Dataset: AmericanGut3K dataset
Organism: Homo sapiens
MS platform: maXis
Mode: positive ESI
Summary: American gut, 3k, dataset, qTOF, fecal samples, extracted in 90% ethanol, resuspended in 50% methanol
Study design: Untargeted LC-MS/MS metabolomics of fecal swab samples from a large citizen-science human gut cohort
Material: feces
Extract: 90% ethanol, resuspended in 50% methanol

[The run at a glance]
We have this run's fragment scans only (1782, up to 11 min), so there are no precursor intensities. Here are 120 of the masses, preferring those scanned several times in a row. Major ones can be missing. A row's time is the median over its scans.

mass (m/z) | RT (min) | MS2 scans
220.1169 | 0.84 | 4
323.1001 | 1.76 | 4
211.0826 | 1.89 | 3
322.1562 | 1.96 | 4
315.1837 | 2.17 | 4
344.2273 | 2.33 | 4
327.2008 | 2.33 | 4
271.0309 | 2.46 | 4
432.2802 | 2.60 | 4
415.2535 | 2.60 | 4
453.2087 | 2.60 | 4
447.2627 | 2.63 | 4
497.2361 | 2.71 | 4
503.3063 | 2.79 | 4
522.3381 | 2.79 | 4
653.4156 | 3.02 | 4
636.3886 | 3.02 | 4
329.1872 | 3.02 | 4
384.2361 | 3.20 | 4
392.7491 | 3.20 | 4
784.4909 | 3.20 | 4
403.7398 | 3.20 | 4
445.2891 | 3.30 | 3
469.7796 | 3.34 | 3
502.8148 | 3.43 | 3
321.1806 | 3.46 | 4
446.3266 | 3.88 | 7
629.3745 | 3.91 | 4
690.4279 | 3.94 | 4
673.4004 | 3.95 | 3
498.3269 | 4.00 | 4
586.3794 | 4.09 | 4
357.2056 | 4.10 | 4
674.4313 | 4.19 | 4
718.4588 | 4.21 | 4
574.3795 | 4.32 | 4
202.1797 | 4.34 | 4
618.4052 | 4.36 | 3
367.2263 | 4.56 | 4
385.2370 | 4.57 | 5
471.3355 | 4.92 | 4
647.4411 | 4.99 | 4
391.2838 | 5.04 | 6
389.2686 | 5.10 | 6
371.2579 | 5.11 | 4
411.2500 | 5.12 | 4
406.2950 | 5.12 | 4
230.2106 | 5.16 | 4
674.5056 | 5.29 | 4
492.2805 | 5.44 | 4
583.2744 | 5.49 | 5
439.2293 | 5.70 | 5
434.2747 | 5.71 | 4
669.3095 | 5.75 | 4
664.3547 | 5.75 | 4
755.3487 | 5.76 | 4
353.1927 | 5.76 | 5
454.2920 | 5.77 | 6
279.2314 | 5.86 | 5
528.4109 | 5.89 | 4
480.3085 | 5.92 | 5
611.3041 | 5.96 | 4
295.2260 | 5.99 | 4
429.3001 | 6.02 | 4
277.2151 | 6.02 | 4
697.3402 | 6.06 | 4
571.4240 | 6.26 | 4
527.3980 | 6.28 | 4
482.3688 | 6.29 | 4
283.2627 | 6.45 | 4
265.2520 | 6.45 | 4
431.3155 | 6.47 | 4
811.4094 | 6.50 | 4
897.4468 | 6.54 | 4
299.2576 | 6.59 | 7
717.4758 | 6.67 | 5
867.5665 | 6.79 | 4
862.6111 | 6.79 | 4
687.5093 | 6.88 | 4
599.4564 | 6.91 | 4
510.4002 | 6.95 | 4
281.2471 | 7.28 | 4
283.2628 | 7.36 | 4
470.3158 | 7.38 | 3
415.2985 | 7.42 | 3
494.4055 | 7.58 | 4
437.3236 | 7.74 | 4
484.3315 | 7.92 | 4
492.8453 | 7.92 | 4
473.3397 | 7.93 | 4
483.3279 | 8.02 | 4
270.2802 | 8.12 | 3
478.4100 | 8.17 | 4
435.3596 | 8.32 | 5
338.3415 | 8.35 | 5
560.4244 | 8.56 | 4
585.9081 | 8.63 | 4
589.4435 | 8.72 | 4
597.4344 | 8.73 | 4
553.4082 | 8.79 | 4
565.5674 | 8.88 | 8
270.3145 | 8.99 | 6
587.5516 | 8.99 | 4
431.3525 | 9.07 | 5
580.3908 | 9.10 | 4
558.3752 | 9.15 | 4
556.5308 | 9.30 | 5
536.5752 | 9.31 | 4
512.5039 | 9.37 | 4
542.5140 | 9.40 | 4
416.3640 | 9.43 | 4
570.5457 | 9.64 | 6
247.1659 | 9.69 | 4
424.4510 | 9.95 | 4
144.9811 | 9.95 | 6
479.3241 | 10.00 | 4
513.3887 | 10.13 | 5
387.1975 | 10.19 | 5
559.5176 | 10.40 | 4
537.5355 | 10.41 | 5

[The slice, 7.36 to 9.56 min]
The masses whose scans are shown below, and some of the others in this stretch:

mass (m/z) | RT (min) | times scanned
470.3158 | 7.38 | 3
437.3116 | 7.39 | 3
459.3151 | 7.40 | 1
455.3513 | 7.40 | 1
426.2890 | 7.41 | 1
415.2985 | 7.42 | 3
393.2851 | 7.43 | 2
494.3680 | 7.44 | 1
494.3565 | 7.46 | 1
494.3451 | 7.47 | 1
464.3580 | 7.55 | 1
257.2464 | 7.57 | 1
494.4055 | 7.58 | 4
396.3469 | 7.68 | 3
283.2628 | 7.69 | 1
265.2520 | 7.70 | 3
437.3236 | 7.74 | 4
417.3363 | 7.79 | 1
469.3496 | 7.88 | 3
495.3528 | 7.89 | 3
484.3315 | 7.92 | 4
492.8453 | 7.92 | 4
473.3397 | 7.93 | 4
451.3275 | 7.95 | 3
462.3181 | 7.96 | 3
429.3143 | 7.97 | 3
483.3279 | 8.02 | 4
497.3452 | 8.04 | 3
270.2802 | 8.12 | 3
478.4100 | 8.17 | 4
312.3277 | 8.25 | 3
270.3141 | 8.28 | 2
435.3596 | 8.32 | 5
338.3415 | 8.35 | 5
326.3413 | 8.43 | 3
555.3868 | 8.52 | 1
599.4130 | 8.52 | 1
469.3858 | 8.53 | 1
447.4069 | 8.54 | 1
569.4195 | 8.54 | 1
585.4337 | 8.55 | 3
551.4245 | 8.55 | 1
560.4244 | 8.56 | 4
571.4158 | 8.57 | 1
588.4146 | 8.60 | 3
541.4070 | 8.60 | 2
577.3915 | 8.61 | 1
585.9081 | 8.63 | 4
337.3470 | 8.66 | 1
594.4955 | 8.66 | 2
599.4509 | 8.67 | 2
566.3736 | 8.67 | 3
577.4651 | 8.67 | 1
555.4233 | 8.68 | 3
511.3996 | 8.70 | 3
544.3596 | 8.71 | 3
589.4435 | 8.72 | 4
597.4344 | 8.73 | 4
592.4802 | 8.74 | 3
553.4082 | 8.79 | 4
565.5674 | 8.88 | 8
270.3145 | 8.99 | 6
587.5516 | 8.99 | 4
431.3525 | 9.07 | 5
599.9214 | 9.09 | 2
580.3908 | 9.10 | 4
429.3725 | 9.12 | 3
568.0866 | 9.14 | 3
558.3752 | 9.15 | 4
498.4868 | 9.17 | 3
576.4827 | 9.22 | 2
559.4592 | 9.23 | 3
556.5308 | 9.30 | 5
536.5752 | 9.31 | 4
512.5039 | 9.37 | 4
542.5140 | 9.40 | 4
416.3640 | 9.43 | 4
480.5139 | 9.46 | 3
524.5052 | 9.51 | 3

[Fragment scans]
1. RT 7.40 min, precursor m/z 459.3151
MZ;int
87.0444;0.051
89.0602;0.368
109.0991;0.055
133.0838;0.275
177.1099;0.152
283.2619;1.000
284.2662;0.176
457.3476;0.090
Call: Small ions: 89.0602 C4H9O2+, 87.0444 C4H7O2+.

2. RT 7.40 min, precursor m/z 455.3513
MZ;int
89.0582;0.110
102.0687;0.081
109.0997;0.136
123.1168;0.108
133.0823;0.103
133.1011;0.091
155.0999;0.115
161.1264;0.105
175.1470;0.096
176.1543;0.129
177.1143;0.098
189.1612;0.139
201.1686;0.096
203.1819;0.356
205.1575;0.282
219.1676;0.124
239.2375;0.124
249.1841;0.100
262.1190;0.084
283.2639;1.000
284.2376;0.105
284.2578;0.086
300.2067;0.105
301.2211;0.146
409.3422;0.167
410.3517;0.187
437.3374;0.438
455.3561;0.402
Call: Composition C30H47O3+; not identified further.

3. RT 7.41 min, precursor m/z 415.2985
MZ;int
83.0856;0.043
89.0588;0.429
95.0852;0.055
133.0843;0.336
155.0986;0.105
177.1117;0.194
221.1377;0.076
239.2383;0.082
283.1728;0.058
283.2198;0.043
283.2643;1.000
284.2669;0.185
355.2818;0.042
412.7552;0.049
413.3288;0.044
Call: Small ions: 95.0852 C7H11+, 89.0588 C4H9O2+.

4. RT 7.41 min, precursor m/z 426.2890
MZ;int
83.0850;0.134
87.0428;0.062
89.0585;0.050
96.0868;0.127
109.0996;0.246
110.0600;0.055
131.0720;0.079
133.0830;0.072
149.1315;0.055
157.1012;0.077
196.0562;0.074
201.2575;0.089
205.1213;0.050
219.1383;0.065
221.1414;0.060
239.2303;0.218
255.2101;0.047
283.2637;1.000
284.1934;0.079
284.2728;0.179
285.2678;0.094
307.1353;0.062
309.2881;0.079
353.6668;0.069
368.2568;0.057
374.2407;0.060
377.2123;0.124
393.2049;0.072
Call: Small ions: 157.1012 C12H13+, 149.1315 C11H17+, 110.0600 C6H8NO+, 87.0428 C4H7O2+, 83.0850 C6H11+.

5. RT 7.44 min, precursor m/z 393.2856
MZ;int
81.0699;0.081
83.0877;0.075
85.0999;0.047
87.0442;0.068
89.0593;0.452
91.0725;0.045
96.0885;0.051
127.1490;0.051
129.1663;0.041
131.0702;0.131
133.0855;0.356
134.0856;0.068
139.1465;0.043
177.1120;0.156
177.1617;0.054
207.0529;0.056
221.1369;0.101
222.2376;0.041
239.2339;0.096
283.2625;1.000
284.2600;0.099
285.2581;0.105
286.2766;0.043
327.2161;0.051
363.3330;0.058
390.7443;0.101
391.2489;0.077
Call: Small ions: 131.0702 C6H11O3+, 89.0593 C4H9O2+, 87.0442 C4H7O2+, 81.0699 C6H9+. Candidate ion formulas, none certain: C20H41O7+, score 0.44.

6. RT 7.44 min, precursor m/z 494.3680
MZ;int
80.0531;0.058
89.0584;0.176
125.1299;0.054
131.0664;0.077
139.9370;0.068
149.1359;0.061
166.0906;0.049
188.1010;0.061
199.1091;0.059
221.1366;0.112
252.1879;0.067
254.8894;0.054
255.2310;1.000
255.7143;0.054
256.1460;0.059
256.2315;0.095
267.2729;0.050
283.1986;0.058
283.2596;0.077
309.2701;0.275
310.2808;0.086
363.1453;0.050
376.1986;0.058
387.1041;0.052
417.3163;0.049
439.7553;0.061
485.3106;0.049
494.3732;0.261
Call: Ion formula probably C29H52NO3S+. This scan alone may not settle the call. Confidence 0.75.
Assigned peaks: 417.3163 C27H45OS+; 255.2310 C16H31O2+

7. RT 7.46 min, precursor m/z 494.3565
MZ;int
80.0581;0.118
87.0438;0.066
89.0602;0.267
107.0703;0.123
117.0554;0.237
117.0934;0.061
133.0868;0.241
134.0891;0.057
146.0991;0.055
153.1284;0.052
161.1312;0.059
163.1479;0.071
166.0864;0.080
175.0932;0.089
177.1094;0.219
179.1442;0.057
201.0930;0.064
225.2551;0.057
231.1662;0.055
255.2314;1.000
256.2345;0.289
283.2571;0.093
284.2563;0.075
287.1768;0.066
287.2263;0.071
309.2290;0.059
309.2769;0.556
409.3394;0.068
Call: Small ions: 166.0864 C9H12NO2+, 163.1479 C12H19+, 161.1312 C12H17+, 107.0703 C4H11O3+, 89.0602 C4H9O2+, 87.0438 C4H7O2+.

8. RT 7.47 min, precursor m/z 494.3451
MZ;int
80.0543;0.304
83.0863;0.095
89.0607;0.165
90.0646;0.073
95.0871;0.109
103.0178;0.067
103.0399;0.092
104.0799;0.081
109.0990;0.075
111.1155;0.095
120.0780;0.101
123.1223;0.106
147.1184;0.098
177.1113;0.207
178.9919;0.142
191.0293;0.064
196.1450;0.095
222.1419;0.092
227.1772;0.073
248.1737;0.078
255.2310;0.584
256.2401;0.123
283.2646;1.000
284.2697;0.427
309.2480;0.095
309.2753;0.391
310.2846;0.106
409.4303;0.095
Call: Ion formula probably C28H48NO6+. This scan alone may not settle the call.

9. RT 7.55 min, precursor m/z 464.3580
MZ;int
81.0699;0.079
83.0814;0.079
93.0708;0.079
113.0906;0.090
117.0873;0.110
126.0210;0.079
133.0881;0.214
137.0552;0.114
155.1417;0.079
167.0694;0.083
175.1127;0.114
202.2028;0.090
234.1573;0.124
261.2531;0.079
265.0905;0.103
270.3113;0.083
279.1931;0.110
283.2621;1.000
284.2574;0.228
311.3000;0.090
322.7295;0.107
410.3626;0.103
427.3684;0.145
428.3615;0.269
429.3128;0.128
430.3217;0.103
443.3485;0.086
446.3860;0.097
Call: Ion formula probably C24H50NO7+.

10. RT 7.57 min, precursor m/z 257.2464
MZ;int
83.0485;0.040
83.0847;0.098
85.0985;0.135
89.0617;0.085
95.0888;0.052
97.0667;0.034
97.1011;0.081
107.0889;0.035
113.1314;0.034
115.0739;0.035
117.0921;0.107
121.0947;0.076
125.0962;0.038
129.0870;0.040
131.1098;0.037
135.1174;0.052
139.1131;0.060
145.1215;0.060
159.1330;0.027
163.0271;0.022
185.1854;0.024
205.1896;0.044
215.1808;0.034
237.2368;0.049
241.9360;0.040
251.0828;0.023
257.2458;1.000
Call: Likely formula C16H32O2 ([M+H]+, ion C16H33O2+).

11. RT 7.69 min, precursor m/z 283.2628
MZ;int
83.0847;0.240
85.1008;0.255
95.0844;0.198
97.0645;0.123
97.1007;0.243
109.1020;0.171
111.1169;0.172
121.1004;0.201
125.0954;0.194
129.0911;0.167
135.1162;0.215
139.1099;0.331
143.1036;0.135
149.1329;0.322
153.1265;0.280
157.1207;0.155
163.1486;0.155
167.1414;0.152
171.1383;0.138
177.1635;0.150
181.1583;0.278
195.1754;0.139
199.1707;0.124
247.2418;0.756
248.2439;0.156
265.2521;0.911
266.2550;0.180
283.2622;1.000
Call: Composition C18H35O2+; not identified further. Confidence 1.00.
Assigned peaks: 283.2622 C18H35O2+ (precursor); 265.2521 C18H33O+; 247.2418 C18H31+; 181.1583 C12H21O+; 167.1414 C11H19O+; 157.1207 C9H17O2+; 153.1265 C10H17O+; 135.1162 C10H15+; 129.0911 C7H13O2+; 125.0954 C8H13O+; 121.1004 C9H13+; 111.1169 C8H15+; 97.1007 C7H13+; 97.0645 C6H9O+; 95.0844 C7H11+; 85.1008 C6H13+; 83.0847 C6H11+

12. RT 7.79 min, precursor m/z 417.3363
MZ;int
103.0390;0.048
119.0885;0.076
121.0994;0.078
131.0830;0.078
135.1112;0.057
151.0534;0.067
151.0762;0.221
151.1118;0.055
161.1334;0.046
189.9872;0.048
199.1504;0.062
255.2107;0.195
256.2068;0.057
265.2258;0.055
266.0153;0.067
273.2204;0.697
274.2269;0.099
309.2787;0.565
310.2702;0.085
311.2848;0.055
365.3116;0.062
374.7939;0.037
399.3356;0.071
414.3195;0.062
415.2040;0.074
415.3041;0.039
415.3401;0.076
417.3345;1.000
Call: Composition C27H45O3+; not identified further. Confidence 0.95.
Assigned peaks: 417.3345 C27H45O3+ (precursor); 309.2787 C20H37O2+; 274.2269 C19H30O+•; 273.2204 C19H29O+; 255.2107 C19H27+; 151.1118 C10H15O+; 151.0534 C12H7+; 103.0390 C4H7O3+
Candidates for C27H44O3 [M+H]+, with the chance of each: 0.14 CC1=C(CCC(C)CO)OC2CC3C4CCC5CC(O)CCC5(C)C4CCC3(C)C12; 0.13 Tigogenin, CC1CCC2(OC1)OC1CC3C4CCC5CC(O)CCC5(C)C4CCC3(C)C1C2C; 0.06 CC1CCC2(OC1)OC1CC3C4CCC5CCC(O)CC5(C)C4CCC3(C)C1C2C; 0.05 CC(C)=CC1OC2CC3C4CCC5CC(O)CCC5(C)C4CCC3(C)C2C(C)C1O; 0.62 something else

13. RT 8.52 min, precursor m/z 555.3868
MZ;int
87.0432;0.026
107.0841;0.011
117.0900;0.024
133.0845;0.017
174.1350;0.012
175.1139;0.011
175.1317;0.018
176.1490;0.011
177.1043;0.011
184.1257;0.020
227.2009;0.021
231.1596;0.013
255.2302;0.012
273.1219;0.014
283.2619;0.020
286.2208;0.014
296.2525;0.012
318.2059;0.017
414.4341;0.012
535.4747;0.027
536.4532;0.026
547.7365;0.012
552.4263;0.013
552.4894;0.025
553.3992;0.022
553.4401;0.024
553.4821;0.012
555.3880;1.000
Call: Composition C29H56NaO8+; not identified further. This ion alone may not settle the call.

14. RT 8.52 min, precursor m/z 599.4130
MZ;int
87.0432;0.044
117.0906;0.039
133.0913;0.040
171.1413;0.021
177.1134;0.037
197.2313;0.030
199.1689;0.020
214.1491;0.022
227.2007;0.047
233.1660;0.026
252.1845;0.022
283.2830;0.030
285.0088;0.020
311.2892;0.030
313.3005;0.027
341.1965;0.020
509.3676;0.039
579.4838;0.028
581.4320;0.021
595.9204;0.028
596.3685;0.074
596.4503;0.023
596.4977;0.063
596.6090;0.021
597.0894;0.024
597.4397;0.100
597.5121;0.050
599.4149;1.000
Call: Ion formula probably C33H59O9+. This scan alone may not settle the call.

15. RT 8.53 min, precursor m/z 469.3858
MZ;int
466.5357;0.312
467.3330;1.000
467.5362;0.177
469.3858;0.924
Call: Ion formula probably C26H54NaO5+. This ion alone may not settle the call. Much of the strong signal is not assigned to this ion.

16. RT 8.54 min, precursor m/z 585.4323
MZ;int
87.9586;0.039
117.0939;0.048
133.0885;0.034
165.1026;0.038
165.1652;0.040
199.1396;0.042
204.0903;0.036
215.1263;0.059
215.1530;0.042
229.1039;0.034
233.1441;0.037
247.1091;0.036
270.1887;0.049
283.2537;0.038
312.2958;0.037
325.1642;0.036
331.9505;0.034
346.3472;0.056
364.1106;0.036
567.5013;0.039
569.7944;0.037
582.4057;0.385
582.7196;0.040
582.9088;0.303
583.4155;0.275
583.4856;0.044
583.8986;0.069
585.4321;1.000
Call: Ion formula probably C33H61O8+. This scan alone may not settle the call.

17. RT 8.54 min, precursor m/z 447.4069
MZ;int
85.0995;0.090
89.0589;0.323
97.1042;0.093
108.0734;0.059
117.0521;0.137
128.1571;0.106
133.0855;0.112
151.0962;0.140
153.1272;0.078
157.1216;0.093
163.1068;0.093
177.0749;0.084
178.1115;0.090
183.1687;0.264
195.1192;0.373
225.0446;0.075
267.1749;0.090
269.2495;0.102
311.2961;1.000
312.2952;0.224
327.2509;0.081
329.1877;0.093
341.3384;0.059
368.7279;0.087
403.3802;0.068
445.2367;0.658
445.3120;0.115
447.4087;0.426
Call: Ion formula probably C26H55O5+. This scan alone may not settle the call. Much of the strong signal is not assigned to this ion.

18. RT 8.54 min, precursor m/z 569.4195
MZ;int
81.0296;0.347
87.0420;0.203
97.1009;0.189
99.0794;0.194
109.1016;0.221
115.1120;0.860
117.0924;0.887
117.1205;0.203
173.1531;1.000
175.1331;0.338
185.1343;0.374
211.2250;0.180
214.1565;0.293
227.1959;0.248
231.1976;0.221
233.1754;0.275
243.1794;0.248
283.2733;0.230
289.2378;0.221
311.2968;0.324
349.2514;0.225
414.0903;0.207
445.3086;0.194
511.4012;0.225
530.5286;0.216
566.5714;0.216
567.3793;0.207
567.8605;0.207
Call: Small ions: 173.1531 C10H21O2+, 115.1120 C7H15O+, 109.1016 C8H13+, 97.1009 C7H13+.

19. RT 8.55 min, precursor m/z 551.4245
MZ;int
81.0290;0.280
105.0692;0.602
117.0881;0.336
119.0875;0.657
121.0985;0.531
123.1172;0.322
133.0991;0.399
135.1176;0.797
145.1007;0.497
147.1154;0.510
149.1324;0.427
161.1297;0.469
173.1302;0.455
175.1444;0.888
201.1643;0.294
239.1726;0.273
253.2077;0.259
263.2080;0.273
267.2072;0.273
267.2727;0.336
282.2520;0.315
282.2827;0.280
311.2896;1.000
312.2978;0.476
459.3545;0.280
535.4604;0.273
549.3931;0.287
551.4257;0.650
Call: Ion formula probably C40H55O+. Much of the strong signal is not assigned to this ion.

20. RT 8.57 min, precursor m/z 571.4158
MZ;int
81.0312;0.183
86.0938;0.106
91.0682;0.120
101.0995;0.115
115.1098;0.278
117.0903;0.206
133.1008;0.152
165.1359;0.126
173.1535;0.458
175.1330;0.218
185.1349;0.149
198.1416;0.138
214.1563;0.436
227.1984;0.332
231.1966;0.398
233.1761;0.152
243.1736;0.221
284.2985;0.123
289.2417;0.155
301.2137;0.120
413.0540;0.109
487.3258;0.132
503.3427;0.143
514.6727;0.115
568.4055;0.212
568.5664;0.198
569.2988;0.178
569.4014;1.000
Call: Small ions: 173.1535 C10H21O2+, 133.1008 C10H13+.

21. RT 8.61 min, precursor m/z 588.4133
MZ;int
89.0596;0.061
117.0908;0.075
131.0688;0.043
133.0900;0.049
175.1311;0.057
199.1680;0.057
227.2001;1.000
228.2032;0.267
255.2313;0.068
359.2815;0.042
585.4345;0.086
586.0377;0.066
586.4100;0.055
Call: Ion formula probably C31H58NO9+. This scan alone may not settle the call. Confidence 0.69.
Assigned peaks: 255.2313 C16H31O2+; 227.2001 C14H27O2+; 199.1680 C12H23O2+; 175.1311 C9H19O3+; 131.0688 C6H11O3+; 117.0908 C6H13O2+

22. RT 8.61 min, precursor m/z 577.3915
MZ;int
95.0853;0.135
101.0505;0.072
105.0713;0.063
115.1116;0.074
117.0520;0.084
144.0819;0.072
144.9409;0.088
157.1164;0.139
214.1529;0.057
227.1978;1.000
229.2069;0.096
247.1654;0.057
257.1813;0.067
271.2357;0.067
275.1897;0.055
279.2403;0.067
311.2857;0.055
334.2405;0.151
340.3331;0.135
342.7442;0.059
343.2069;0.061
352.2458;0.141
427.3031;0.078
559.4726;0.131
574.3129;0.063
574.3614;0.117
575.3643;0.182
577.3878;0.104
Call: Ion formula probably C30H57O10+. This scan alone may not settle the call. Much of the strong signal is not assigned to this ion.

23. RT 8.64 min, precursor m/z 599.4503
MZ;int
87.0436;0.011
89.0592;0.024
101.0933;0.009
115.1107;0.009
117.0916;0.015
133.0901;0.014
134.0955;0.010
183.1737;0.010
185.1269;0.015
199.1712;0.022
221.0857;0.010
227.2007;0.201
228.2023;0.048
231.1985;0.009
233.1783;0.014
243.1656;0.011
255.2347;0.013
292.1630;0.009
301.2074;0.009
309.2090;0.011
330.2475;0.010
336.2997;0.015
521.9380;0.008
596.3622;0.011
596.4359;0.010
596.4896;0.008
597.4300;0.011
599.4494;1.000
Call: Ion formula probably C32H64NaO8+. This ion alone may not settle the call. Confidence 0.80.
Assigned peaks: 599.4494 C32H64NaO8+ (precursor); 227.2007 C14H27O2+; 183.1737 C12H23O+; 115.1107 C7H15O+; 87.0436 C4H7O2+

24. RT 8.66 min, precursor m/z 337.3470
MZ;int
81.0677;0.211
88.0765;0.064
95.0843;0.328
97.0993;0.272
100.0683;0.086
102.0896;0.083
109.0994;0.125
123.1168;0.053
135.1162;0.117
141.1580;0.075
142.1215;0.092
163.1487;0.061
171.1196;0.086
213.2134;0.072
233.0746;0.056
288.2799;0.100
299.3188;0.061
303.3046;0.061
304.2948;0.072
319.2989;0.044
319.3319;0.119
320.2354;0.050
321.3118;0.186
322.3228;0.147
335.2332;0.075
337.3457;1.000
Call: Ion formula probably C23H45O+. This scan alone may not settle the call.

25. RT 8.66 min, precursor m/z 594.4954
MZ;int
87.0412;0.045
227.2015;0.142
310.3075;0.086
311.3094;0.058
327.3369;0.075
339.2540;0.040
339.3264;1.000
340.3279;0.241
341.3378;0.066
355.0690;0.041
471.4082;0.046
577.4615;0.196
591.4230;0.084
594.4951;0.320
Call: Ion formula probably C32H68NO8+. This ion alone may not settle the call. Much of the strong signal is not assigned to this ion.

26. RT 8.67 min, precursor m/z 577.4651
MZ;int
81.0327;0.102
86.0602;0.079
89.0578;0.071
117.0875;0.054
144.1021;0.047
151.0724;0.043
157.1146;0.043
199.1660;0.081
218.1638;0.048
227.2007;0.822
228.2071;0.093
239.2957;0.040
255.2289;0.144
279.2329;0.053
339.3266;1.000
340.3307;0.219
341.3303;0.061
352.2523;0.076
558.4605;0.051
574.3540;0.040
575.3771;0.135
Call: Ion formula probably C32H65O8+. This scan alone may not settle the call.

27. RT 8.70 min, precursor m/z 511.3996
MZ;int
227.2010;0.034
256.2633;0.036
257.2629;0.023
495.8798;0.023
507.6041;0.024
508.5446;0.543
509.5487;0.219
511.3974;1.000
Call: Ion formula probably C28H56NaO6+. This scan alone may not settle the call.

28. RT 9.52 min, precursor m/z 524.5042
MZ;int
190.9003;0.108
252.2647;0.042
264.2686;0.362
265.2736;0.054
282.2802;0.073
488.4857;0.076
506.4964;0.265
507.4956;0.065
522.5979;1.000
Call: Level 3: Cer 18:1;O2/15:0 | C33H65NO3 | [M+H]+.
Assigned peaks: 264.2686 C18H34N+

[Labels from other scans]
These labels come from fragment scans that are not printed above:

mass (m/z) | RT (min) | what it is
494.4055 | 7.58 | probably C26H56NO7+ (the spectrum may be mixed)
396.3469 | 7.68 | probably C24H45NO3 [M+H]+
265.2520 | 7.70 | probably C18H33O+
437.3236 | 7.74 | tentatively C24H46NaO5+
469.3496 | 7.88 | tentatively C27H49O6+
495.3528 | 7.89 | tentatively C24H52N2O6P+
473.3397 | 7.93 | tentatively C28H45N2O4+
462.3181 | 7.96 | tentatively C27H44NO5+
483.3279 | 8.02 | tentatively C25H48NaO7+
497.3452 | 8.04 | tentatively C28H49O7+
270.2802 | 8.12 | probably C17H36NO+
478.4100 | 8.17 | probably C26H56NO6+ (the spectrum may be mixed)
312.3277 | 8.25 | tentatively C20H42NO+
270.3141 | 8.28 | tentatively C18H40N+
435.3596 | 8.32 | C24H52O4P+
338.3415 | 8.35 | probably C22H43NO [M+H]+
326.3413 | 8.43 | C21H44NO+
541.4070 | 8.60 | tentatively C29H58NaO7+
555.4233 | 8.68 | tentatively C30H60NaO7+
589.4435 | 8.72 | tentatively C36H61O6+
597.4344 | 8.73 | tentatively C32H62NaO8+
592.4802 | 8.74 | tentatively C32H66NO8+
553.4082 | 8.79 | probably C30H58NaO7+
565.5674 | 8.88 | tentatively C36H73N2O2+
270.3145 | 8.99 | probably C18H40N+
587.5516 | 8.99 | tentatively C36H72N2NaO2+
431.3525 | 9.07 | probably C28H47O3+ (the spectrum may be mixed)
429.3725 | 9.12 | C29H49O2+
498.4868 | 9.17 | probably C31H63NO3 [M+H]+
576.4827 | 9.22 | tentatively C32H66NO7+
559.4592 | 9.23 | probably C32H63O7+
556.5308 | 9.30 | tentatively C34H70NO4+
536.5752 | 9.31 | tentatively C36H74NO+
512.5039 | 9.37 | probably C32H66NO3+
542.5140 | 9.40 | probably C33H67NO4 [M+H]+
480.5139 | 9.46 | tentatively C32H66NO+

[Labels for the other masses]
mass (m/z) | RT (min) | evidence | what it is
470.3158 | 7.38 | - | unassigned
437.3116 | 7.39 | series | probably an ethoxylated polymer, one of a series with steps of C2H4O
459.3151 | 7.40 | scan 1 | unassigned
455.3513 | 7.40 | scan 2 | probably C30H47O3+
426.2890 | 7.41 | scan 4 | unassigned
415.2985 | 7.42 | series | probably an ethoxylated polymer, one of a series with steps of C2H4O
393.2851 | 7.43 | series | probably an ethoxylated polymer, one of a series with steps of C2H4O
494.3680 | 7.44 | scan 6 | tentatively C29H52NO3S+
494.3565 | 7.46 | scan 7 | unassigned
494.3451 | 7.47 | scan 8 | tentatively C28H48NO6+
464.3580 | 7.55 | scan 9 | tentatively C24H50NO7+
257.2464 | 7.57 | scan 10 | probably C16H32O2 [M+H]+
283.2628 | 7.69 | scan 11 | C18H35O2+
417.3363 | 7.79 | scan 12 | C27H45O3+
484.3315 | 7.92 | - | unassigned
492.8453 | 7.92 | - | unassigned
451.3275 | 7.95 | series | probably an ethoxylated polymer, one of a series with steps of C2H4O
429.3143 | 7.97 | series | probably an ethoxylated polymer, one of a series with steps of C2H4O
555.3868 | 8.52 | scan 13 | probably C29H56NaO8+
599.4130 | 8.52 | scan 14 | tentatively C33H59O9+
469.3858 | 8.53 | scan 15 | tentatively C26H54NaO5+ (the spectrum may be mixed)
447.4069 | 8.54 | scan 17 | tentatively C26H55O5+ (the spectrum may be mixed)
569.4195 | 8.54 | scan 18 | unassigned
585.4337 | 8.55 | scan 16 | tentatively C33H61O8+
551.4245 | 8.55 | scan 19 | tentatively C40H55O+ (the spectrum may be mixed)
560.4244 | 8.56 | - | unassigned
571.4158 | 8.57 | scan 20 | unassigned
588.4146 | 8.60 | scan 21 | tentatively C31H58NO9+
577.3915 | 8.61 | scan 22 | tentatively C30H57O10+ (the spectrum may be mixed)
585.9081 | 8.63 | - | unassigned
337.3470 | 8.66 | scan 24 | tentatively C23H45O+
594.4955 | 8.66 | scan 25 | tentatively C32H68NO8+ (the spectrum may be mixed)
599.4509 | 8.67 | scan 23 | tentatively C32H64NaO8+
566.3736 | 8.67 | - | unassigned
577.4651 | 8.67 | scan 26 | tentatively C32H65O8+
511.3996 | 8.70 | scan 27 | tentatively C28H56NaO6+
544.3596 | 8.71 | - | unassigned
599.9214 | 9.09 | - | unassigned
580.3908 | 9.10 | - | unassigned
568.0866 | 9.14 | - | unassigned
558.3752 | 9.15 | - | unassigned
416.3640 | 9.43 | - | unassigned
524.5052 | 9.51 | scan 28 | Cer 18:1;O2/15:0, C33H65NO3 [M+H]+